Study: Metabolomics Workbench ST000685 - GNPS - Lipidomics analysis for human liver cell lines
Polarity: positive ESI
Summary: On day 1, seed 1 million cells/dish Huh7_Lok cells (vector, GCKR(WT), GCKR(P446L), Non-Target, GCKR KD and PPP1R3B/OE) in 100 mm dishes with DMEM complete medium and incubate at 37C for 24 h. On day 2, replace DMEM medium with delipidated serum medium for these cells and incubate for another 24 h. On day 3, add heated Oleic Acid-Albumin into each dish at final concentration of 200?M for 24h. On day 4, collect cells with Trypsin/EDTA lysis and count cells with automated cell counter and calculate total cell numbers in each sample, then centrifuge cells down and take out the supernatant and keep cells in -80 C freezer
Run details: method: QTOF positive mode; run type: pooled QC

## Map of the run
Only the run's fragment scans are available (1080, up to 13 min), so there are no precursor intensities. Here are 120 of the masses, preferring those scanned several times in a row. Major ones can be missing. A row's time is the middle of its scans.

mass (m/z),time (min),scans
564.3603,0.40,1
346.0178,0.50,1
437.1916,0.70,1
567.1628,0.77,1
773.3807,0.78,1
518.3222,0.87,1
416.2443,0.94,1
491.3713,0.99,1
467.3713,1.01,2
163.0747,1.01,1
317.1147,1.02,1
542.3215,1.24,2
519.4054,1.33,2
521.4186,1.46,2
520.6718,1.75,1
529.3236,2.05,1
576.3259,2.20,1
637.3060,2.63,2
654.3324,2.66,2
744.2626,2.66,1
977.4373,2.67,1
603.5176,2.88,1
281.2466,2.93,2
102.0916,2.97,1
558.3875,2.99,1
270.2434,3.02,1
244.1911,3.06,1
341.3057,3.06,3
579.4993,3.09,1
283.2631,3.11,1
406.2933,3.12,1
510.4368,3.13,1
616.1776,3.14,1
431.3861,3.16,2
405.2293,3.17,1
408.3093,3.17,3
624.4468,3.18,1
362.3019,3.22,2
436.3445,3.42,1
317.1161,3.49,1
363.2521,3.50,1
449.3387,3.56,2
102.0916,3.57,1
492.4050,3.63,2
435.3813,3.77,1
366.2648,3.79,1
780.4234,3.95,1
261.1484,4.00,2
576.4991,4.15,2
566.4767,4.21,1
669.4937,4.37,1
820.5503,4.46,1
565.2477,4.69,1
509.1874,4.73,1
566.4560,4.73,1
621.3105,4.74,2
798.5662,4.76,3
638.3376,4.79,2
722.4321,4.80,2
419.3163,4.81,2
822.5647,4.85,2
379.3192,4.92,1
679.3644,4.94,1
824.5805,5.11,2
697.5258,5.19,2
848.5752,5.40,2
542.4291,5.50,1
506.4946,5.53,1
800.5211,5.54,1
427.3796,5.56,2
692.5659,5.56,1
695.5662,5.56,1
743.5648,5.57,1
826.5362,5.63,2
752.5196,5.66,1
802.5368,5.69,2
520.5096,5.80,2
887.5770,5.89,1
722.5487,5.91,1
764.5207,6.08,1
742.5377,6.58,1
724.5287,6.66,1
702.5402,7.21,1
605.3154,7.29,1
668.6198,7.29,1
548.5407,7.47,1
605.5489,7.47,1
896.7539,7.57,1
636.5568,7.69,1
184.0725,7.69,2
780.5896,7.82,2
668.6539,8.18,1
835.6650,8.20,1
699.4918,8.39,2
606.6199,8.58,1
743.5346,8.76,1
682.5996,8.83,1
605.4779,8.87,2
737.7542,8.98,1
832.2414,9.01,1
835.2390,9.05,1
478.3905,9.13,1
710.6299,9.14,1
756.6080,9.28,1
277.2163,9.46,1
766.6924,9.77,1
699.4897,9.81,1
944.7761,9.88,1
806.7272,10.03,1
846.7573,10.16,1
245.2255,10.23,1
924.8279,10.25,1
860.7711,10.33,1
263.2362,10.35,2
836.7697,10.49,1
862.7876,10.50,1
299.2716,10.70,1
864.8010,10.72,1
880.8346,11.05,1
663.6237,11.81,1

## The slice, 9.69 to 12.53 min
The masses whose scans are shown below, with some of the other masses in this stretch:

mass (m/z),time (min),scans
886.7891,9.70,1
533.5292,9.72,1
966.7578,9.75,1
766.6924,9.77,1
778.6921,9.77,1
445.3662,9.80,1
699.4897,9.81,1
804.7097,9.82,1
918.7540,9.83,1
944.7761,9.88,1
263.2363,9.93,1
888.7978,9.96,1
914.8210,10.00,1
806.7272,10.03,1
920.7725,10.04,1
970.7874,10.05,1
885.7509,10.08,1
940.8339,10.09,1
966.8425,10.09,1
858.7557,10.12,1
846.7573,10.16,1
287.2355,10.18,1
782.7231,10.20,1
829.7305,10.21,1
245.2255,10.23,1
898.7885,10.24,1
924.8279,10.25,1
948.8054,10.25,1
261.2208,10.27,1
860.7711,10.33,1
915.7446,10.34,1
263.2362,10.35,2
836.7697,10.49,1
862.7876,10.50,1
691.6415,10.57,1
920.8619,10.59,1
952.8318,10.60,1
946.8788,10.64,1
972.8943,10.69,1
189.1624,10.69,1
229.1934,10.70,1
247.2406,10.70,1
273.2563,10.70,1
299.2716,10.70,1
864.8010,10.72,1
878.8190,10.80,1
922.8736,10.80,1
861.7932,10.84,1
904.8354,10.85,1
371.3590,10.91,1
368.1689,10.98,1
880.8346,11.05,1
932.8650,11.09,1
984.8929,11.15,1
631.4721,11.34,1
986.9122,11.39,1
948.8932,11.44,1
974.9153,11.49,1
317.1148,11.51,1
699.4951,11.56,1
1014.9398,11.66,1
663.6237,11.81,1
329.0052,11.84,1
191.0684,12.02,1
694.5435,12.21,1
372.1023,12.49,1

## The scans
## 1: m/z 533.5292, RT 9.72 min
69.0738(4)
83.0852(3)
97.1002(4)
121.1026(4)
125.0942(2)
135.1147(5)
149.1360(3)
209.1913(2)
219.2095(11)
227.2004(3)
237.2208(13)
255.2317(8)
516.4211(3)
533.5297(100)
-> Tentative formulas, best first: C36H69O2+, score 0.58. Under C36H69O2+: fragment formulas: 255.2317 C16H31O2+, 237.2208 C16H29O+, 227.2004 C14H27O2+, 219.2095 C16H27+, 97.1002 C7H13+, 83.0852 C6H11+. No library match.

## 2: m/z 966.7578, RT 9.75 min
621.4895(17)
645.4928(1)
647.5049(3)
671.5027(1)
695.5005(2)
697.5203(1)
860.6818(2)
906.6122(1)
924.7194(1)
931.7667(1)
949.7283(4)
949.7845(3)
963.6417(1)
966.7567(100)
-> Composition C63H100NO6+; not identified further. Likely class: Glycerolipids.
Peak formulas, by exact mass: m/z 671.5027 C45H67O4+ | m/z 695.5005 C47H67O4+ | m/z 697.5203 C47H69O4+ | m/z 860.6818 C56H92O6+• | m/z 949.7283 C63H97O6+ loss of NH3 | m/z 966.7567 C63H100NO6+ (precursor)

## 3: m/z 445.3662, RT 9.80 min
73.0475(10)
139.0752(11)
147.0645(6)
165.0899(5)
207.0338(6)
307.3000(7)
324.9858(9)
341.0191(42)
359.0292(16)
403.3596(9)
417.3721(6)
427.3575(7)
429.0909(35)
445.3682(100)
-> Reads as siloxane background ion.

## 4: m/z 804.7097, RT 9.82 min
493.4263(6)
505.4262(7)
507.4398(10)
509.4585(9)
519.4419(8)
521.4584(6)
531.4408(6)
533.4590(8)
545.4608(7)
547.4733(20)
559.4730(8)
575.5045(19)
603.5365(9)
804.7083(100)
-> Composition C50H94NO6+; not identified further. Likely class: Glycerolipids.
Peak formulas, by exact mass: m/z 493.4263 C31H57O4+ | m/z 505.4262 C32H57O4+ | m/z 507.4398 C32H59O4+ | m/z 509.4585 C32H61O4+ | m/z 519.4419 C33H59O4+ | m/z 521.4584 C33H61O4+ | m/z 531.4408 C34H59O4+ | m/z 547.4733 C35H63O4+ | m/z 559.4730 C36H63O4+ | m/z 575.5045 C37H67O4+ | m/z 603.5365 C39H71O4+ | m/z 804.7083 C50H94NO6+ (precursor)

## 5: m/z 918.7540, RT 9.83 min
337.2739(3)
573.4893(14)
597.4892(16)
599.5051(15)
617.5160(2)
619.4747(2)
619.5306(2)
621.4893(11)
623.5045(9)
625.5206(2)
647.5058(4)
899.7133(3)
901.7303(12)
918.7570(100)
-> Composition C59H100NO6+; not identified further. Likely class: Glycerolipids.
Peak formulas, by exact mass: m/z 337.2739 C21H37O3+ | m/z 619.4747 C41H63O4+ | m/z 621.4893 C41H65O4+ | m/z 623.5045 C41H67O4+ | m/z 647.5058 C43H67O4+ | m/z 901.7303 C59H97O6+ loss of NH3 | m/z 918.7570 C59H100NO6+ (precursor)

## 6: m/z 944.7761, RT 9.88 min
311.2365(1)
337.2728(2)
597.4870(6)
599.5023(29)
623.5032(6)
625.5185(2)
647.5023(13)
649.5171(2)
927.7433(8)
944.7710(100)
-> Level 3: TG 58:10 | C61H98O6 | [M+NH4]+. Sum composition; the individual chains are not resolved.
Peak formulas, by exact mass: m/z 311.2365 C22H31O+ | m/z 337.2728 C21H37O3+ | m/z 597.4870 C39H65O4+ | m/z 599.5023 C39H67O4+ | m/z 623.5032 C41H67O4+ | m/z 625.5185 C41H69O4+ | m/z 647.5023 C43H67O4+ | m/z 649.5171 C43H69O4+ | m/z 927.7433 C61H99O6+ loss of NH3 | m/z 944.7710 C61H102NO6+ (precursor)

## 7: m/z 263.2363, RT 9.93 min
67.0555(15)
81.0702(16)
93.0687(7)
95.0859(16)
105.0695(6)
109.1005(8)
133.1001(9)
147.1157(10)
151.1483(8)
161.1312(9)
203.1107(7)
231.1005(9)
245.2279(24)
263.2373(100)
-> Composition C18H31O+; not identified further. Likely class: Fatty Acyls.
Peak formulas, by exact mass: m/z 81.0702 C6H9+ loss of C12H22O | m/z 93.0687 C7H9+ loss of C11H22O | m/z 95.0859 C7H11+ loss of C11H20O | m/z 105.0695 C8H9+ loss of C10H22O | m/z 109.1005 C8H13+ loss of C10H18O | m/z 133.1001 C10H13+ loss of C8H18O | m/z 147.1157 C11H15+ loss of C7H16O | m/z 151.1483 C11H19+ loss of C7H12O | m/z 161.1312 C12H17+ loss of C6H14O | m/z 263.2373 C18H31O+ (precursor)

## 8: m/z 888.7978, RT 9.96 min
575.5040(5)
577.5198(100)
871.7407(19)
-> Ion C56H106NO6+, likely [M+NH4]+ of C56H102O6; structure open.
Peak formulas, by exact mass: m/z 575.5040 C37H67O4+ | m/z 577.5198 C37H69O4+

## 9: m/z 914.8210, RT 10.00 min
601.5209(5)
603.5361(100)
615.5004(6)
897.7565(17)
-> Ion C58H108NO6+, likely [M+NH4]+ of C58H104O6; structure open. Likely class: Glycerolipids.
Peak formulas, by exact mass: m/z 601.5209 C39H69O4+ | m/z 603.5361 C39H71O4+ | m/z 615.5004 C39H67O5+

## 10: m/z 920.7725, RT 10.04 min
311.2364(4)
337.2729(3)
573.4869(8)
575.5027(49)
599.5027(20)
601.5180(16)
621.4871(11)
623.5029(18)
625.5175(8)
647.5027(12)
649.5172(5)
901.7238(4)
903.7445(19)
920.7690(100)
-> Lipid: TG 56:8 (C59H98O6, [M+NH4]+).
Peak formulas, by exact mass: m/z 311.2364 C22H31O+ | m/z 337.2729 C21H37O3+ | m/z 573.4869 C37H65O4+ | m/z 575.5027 C37H67O4+ | m/z 599.5027 C39H67O4+ | m/z 601.5180 C39H69O4+ | m/z 621.4871 C41H65O4+ | m/z 623.5029 C41H67O4+ | m/z 625.5175 C41H69O4+ | m/z 647.5027 C43H67O4+ | m/z 649.5172 C43H69O4+ | m/z 903.7445 C59H99O6+ loss of NH3 | m/z 920.7690 C59H102NO6+ (precursor)

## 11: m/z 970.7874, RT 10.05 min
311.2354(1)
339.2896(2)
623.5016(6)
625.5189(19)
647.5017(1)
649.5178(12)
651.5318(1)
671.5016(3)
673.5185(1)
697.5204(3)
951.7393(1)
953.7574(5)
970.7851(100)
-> triacylglycerol; TG 60:11; C63H100O6; [M+NH4]+.
Peak formulas, by exact mass: m/z 311.2354 C22H31O+ | m/z 339.2896 C21H39O3+ | m/z 623.5016 C41H67O4+ | m/z 625.5189 C41H69O4+ | m/z 647.5017 C43H67O4+ | m/z 649.5178 C43H69O4+ | m/z 651.5318 C43H71O4+ | m/z 671.5016 C45H67O4+ | m/z 673.5185 C45H69O4+ | m/z 697.5204 C47H69O4+ | m/z 953.7574 C63H101O6+ loss of NH3 | m/z 970.7851 C63H104NO6+ (precursor)

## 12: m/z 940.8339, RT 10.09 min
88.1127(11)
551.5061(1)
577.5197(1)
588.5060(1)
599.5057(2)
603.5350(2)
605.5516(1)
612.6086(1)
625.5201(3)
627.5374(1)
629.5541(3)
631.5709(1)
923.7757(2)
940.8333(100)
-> Composition C60H110NO6+; not identified further. Likely class: Glycerolipids.
Peak formulas, by exact mass: m/z 577.5197 C37H69O4+ | m/z 588.5060 C38H68O4+• | m/z 599.5057 C39H67O4+ | m/z 603.5350 C39H71O4+ | m/z 612.6086 C42H78NO+ | m/z 625.5201 C41H69O4+ | m/z 627.5374 C41H71O4+ | m/z 940.8333 C60H110NO6+ (precursor)

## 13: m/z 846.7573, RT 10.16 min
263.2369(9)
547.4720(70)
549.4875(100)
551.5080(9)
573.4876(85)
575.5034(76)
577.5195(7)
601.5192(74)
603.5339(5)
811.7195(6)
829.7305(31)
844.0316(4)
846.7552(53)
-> Lipid: TG 50:3 (C53H96O6, [M+NH4]+).
Peak formulas, by exact mass: m/z 263.2369 C18H31O+ | m/z 547.4720 C35H63O4+ | m/z 549.4875 C35H65O4+ | m/z 573.4876 C37H65O4+ | m/z 575.5034 C37H67O4+ | m/z 577.5195 C37H69O4+ | m/z 601.5192 C39H69O4+ | m/z 603.5339 C39H71O4+ | m/z 811.7195 C53H95O5+ loss of H2O + NH3 | m/z 829.7305 C53H97O6+ loss of NH3 | m/z 846.7552 C53H100NO6+ (precursor)

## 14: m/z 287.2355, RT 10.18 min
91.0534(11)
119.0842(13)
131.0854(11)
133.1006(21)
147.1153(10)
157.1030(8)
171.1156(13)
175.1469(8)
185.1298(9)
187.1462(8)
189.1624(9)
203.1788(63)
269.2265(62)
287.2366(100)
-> Composition C20H31O+; not identified further.
Peak formulas, by exact mass: m/z 91.0534 C7H7+ loss of C13H24O | m/z 119.0842 C9H11+ loss of C11H20O | m/z 131.0854 C10H11+ loss of C10H20O | m/z 133.1006 C10H13+ loss of C10H18O | m/z 147.1153 C11H15+ loss of C9H16O | m/z 171.1156 C13H15+ loss of C7H16O | m/z 175.1469 C13H19+ loss of C7H12O | m/z 189.1624 C14H21+ loss of C6H10O | m/z 203.1788 C15H23+ loss of C5H8O | m/z 269.2265 C20H29+ loss of H2O | m/z 287.2366 C20H31O+ (precursor)

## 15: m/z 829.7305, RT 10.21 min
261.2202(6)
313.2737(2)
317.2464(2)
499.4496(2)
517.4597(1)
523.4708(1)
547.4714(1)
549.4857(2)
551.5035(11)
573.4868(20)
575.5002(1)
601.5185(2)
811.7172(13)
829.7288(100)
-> Comes out with scan 13, and the two masses fit one molecule, C53H96O6, as [M+NH4]+ there and [M+H]+ here. The ion is then C53H97O6+.
Peak formulas, by exact mass: m/z 261.2202 C18H29O+ | m/z 313.2737 C19H37O3+ | m/z 317.2464 C21H33O2+ | m/z 499.4496 C34H59O2+ | m/z 517.4597 C34H61O3+ | m/z 523.4708 C33H63O4+ | m/z 547.4714 C35H63O4+ | m/z 549.4857 C35H65O4+ | m/z 551.5035 C35H67O4+ | m/z 573.4868 C37H65O4+ | m/z 575.5002 C37H67O4+ | m/z 601.5185 C39H69O4+ | m/z 811.7172 C53H95O5+ loss of H2O | m/z 829.7288 C53H97O6+ (precursor)

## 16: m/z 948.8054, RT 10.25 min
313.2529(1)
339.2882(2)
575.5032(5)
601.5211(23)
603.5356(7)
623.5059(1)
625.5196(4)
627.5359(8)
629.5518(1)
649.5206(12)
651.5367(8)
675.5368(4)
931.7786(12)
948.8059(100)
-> Composition C61H106NO6+; not identified further. Likely class: Glycerolipids.
Peak formulas, by exact mass: m/z 313.2529 C22H33O+ | m/z 339.2882 C21H39O3+ | m/z 575.5032 C37H67O4+ | m/z 623.5059 C41H67O4+ | m/z 625.5196 C41H69O4+ | m/z 649.5206 C43H69O4+ | m/z 651.5367 C43H71O4+ | m/z 675.5368 C45H71O4+ | m/z 931.7786 C61H103O6+ loss of NH3 | m/z 948.8059 C61H106NO6+ (precursor)

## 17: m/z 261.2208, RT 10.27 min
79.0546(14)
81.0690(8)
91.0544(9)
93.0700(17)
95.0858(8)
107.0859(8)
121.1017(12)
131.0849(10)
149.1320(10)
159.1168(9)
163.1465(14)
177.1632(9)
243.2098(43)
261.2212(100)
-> Composition C18H29O+; not identified further. Likely class: Fatty Acyls.
Peak formulas, by exact mass: m/z 79.0546 C6H7+ loss of C12H22O | m/z 81.0690 C6H9+ loss of C12H20O | m/z 91.0544 C7H7+ loss of C11H22O | m/z 93.0700 C7H9+ loss of C11H20O | m/z 95.0858 C7H11+ loss of C11H18O | m/z 107.0859 C8H11+ loss of C10H18O | m/z 121.1017 C9H13+ loss of C9H16O | m/z 131.0849 C10H11+ loss of C8H18O | m/z 149.1320 C11H17+ loss of C7H12O | m/z 159.1168 C12H15+ loss of C6H14O | m/z 177.1632 C13H21+ loss of C5H8O | m/z 243.2098 C18H27+ loss of H2O | m/z 261.2212 C18H29O+ (precursor)

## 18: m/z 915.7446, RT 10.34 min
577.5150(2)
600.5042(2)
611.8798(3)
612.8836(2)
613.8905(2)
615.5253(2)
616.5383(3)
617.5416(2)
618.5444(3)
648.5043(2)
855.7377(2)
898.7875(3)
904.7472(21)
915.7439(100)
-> Best ion formula, uncertain: C58H100NaO6+. Another ion of the same compound would help confirm this.

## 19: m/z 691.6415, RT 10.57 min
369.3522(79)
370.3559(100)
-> Tentative formulas, best first: C48H83O2+, score 0.66. If right, neutral C48H82O2, [M+H]+. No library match.

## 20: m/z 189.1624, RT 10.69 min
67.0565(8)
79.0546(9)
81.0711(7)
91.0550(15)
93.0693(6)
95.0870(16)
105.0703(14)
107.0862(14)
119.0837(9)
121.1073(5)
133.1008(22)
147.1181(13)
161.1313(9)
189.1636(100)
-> The ion at 95.0870 would be the monomer if this is a proton-bound dimer. Mass differences fit C2H4 to 161.1313. Fragments with one fitting formula: 133.1008 C10H13+, 105.0703 C8H9+, 93.0693 C7H9+, 79.0546 C6H7+. Formula: undetermined. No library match.

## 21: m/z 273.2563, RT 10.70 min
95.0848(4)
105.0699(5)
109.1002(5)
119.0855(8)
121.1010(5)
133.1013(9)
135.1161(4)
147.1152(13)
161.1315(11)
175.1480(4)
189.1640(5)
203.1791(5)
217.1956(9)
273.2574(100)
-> Composition C20H33+; not identified further.
Peak formulas, by exact mass: m/z 95.0848 C7H11+ loss of C13H22 | m/z 105.0699 C8H9+ loss of C12H24 | m/z 109.1002 C8H13+ loss of C12H20 | m/z 119.0855 C9H11+ loss of C11H22 | m/z 121.1010 C9H13+ loss of C11H20 | m/z 133.1013 C10H13+ loss of C10H20 | m/z 135.1161 C10H15+ loss of C10H18 | m/z 161.1315 C12H17+ loss of C8H16 | m/z 175.1480 C13H19+ loss of C7H14 | m/z 189.1640 C14H21+ loss of C6H12 | m/z 203.1791 C15H23+ loss of C5H10 | m/z 217.1956 C16H25+ loss of C4H8 | m/z 273.2574 C20H33+ (precursor)

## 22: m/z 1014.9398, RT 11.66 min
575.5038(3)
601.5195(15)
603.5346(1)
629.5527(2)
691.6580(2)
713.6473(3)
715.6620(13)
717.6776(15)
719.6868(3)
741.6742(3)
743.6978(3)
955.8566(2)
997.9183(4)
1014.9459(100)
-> Composition C65H124NO6+; not identified further. Likely class: Glycerolipids.
Peak formulas, by exact mass: m/z 575.5038 C37H67O4+ | m/z 601.5195 C39H69O4+ | m/z 603.5346 C39H71O4+ | m/z 629.5527 C41H73O4+ | m/z 691.6580 C45H87O4+ | m/z 713.6473 C47H85O4+ | m/z 715.6620 C47H87O4+ | m/z 717.6776 C47H89O4+ | m/z 719.6868 C47H91O4+ | m/z 741.6742 C49H89O4+ | m/z 997.9183 C65H121O6+ loss of NH3 | m/z 1014.9459 C65H124NO6+ (precursor)

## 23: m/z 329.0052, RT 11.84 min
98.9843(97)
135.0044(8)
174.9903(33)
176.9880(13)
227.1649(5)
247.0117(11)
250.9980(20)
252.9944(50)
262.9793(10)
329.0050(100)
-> Formula: undetermined. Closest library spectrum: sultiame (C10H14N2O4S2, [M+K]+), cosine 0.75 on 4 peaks; too weak to name it.

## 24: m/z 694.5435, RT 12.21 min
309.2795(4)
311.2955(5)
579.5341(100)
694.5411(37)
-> Composition C37H77NO8P+; not identified further.

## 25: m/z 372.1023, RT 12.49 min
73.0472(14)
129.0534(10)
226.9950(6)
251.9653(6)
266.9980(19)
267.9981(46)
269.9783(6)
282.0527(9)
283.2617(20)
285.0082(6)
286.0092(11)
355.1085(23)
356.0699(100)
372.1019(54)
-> Tentative formulas, best first: C18H18N3O4S+, score 0.10. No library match.

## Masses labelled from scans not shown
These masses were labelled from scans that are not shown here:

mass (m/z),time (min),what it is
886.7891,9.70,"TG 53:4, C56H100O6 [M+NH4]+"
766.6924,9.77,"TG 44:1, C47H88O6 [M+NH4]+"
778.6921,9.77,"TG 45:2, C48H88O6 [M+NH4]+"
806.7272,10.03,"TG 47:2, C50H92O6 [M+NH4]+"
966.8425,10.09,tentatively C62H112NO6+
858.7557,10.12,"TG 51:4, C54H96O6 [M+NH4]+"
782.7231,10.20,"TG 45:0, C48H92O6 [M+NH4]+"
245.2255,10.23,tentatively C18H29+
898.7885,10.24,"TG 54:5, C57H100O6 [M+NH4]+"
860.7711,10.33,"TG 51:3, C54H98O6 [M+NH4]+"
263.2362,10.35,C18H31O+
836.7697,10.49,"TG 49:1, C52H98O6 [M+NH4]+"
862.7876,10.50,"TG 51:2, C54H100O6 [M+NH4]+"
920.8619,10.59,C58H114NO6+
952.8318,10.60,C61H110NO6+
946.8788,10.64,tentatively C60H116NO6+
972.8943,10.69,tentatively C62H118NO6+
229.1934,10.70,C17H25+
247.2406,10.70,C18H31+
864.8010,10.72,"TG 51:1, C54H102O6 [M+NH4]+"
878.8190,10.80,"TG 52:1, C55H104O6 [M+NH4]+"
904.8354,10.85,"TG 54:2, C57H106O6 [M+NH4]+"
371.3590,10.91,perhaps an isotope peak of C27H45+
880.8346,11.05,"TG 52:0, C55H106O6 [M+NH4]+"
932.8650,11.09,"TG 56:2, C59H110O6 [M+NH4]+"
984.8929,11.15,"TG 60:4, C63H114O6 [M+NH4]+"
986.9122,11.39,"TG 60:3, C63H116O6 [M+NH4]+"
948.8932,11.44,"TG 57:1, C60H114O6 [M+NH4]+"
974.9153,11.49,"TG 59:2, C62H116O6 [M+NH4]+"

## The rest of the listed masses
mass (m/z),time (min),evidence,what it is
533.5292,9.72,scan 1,not assigned
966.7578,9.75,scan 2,C63H100NO6+
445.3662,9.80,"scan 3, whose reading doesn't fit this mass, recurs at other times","not assigned (perhaps background, or a peak's tail)"
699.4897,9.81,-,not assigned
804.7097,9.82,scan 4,C50H94NO6+
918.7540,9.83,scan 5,C59H100NO6+
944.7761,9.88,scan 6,"TG 58:10, C61H98O6 [M+NH4]+"
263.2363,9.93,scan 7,C18H31O+
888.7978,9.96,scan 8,probably C56H102O6 [M+NH4]+
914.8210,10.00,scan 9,probably C58H104O6 [M+NH4]+
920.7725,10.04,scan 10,"TG 56:8, C59H98O6 [M+NH4]+"
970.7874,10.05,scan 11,"TG 60:11, C63H100O6 [M+NH4]+"
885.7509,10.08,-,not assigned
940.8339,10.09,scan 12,C60H110NO6+
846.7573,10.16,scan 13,"TG 50:3, C53H96O6 [M+NH4]+"
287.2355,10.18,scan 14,C20H31O+
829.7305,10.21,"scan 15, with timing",probably [M+H]+ of the molecule that gives 846.7573 (TG 50:3)
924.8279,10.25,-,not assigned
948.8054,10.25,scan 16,C61H106NO6+
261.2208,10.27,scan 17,C18H29O+
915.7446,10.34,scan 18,tentatively C58H100NaO6+
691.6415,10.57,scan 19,not assigned
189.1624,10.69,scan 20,not assigned
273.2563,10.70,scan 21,C20H33+
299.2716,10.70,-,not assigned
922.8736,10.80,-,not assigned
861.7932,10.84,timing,probably [M+H]+ of the molecule that gives 878.8190 (TG 52:1)
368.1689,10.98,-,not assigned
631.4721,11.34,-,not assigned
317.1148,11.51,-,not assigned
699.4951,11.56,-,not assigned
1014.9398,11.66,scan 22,C65H124NO6+
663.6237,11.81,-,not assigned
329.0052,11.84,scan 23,not assigned
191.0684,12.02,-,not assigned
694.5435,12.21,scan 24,probably C37H77NO8P+
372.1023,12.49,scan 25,not assigned

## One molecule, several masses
- At 10.16 min, 2 masses probably come from one molecule, TG 50:3 (C53H96O6): 846.7573 [M+NH4]+ and 829.7305 [M+H]+.
- At 10.80 min, 2 masses probably come from one molecule, TG 52:1 (C55H104O6): 878.8190 [M+NH4]+ and 861.7932 [M+H]+.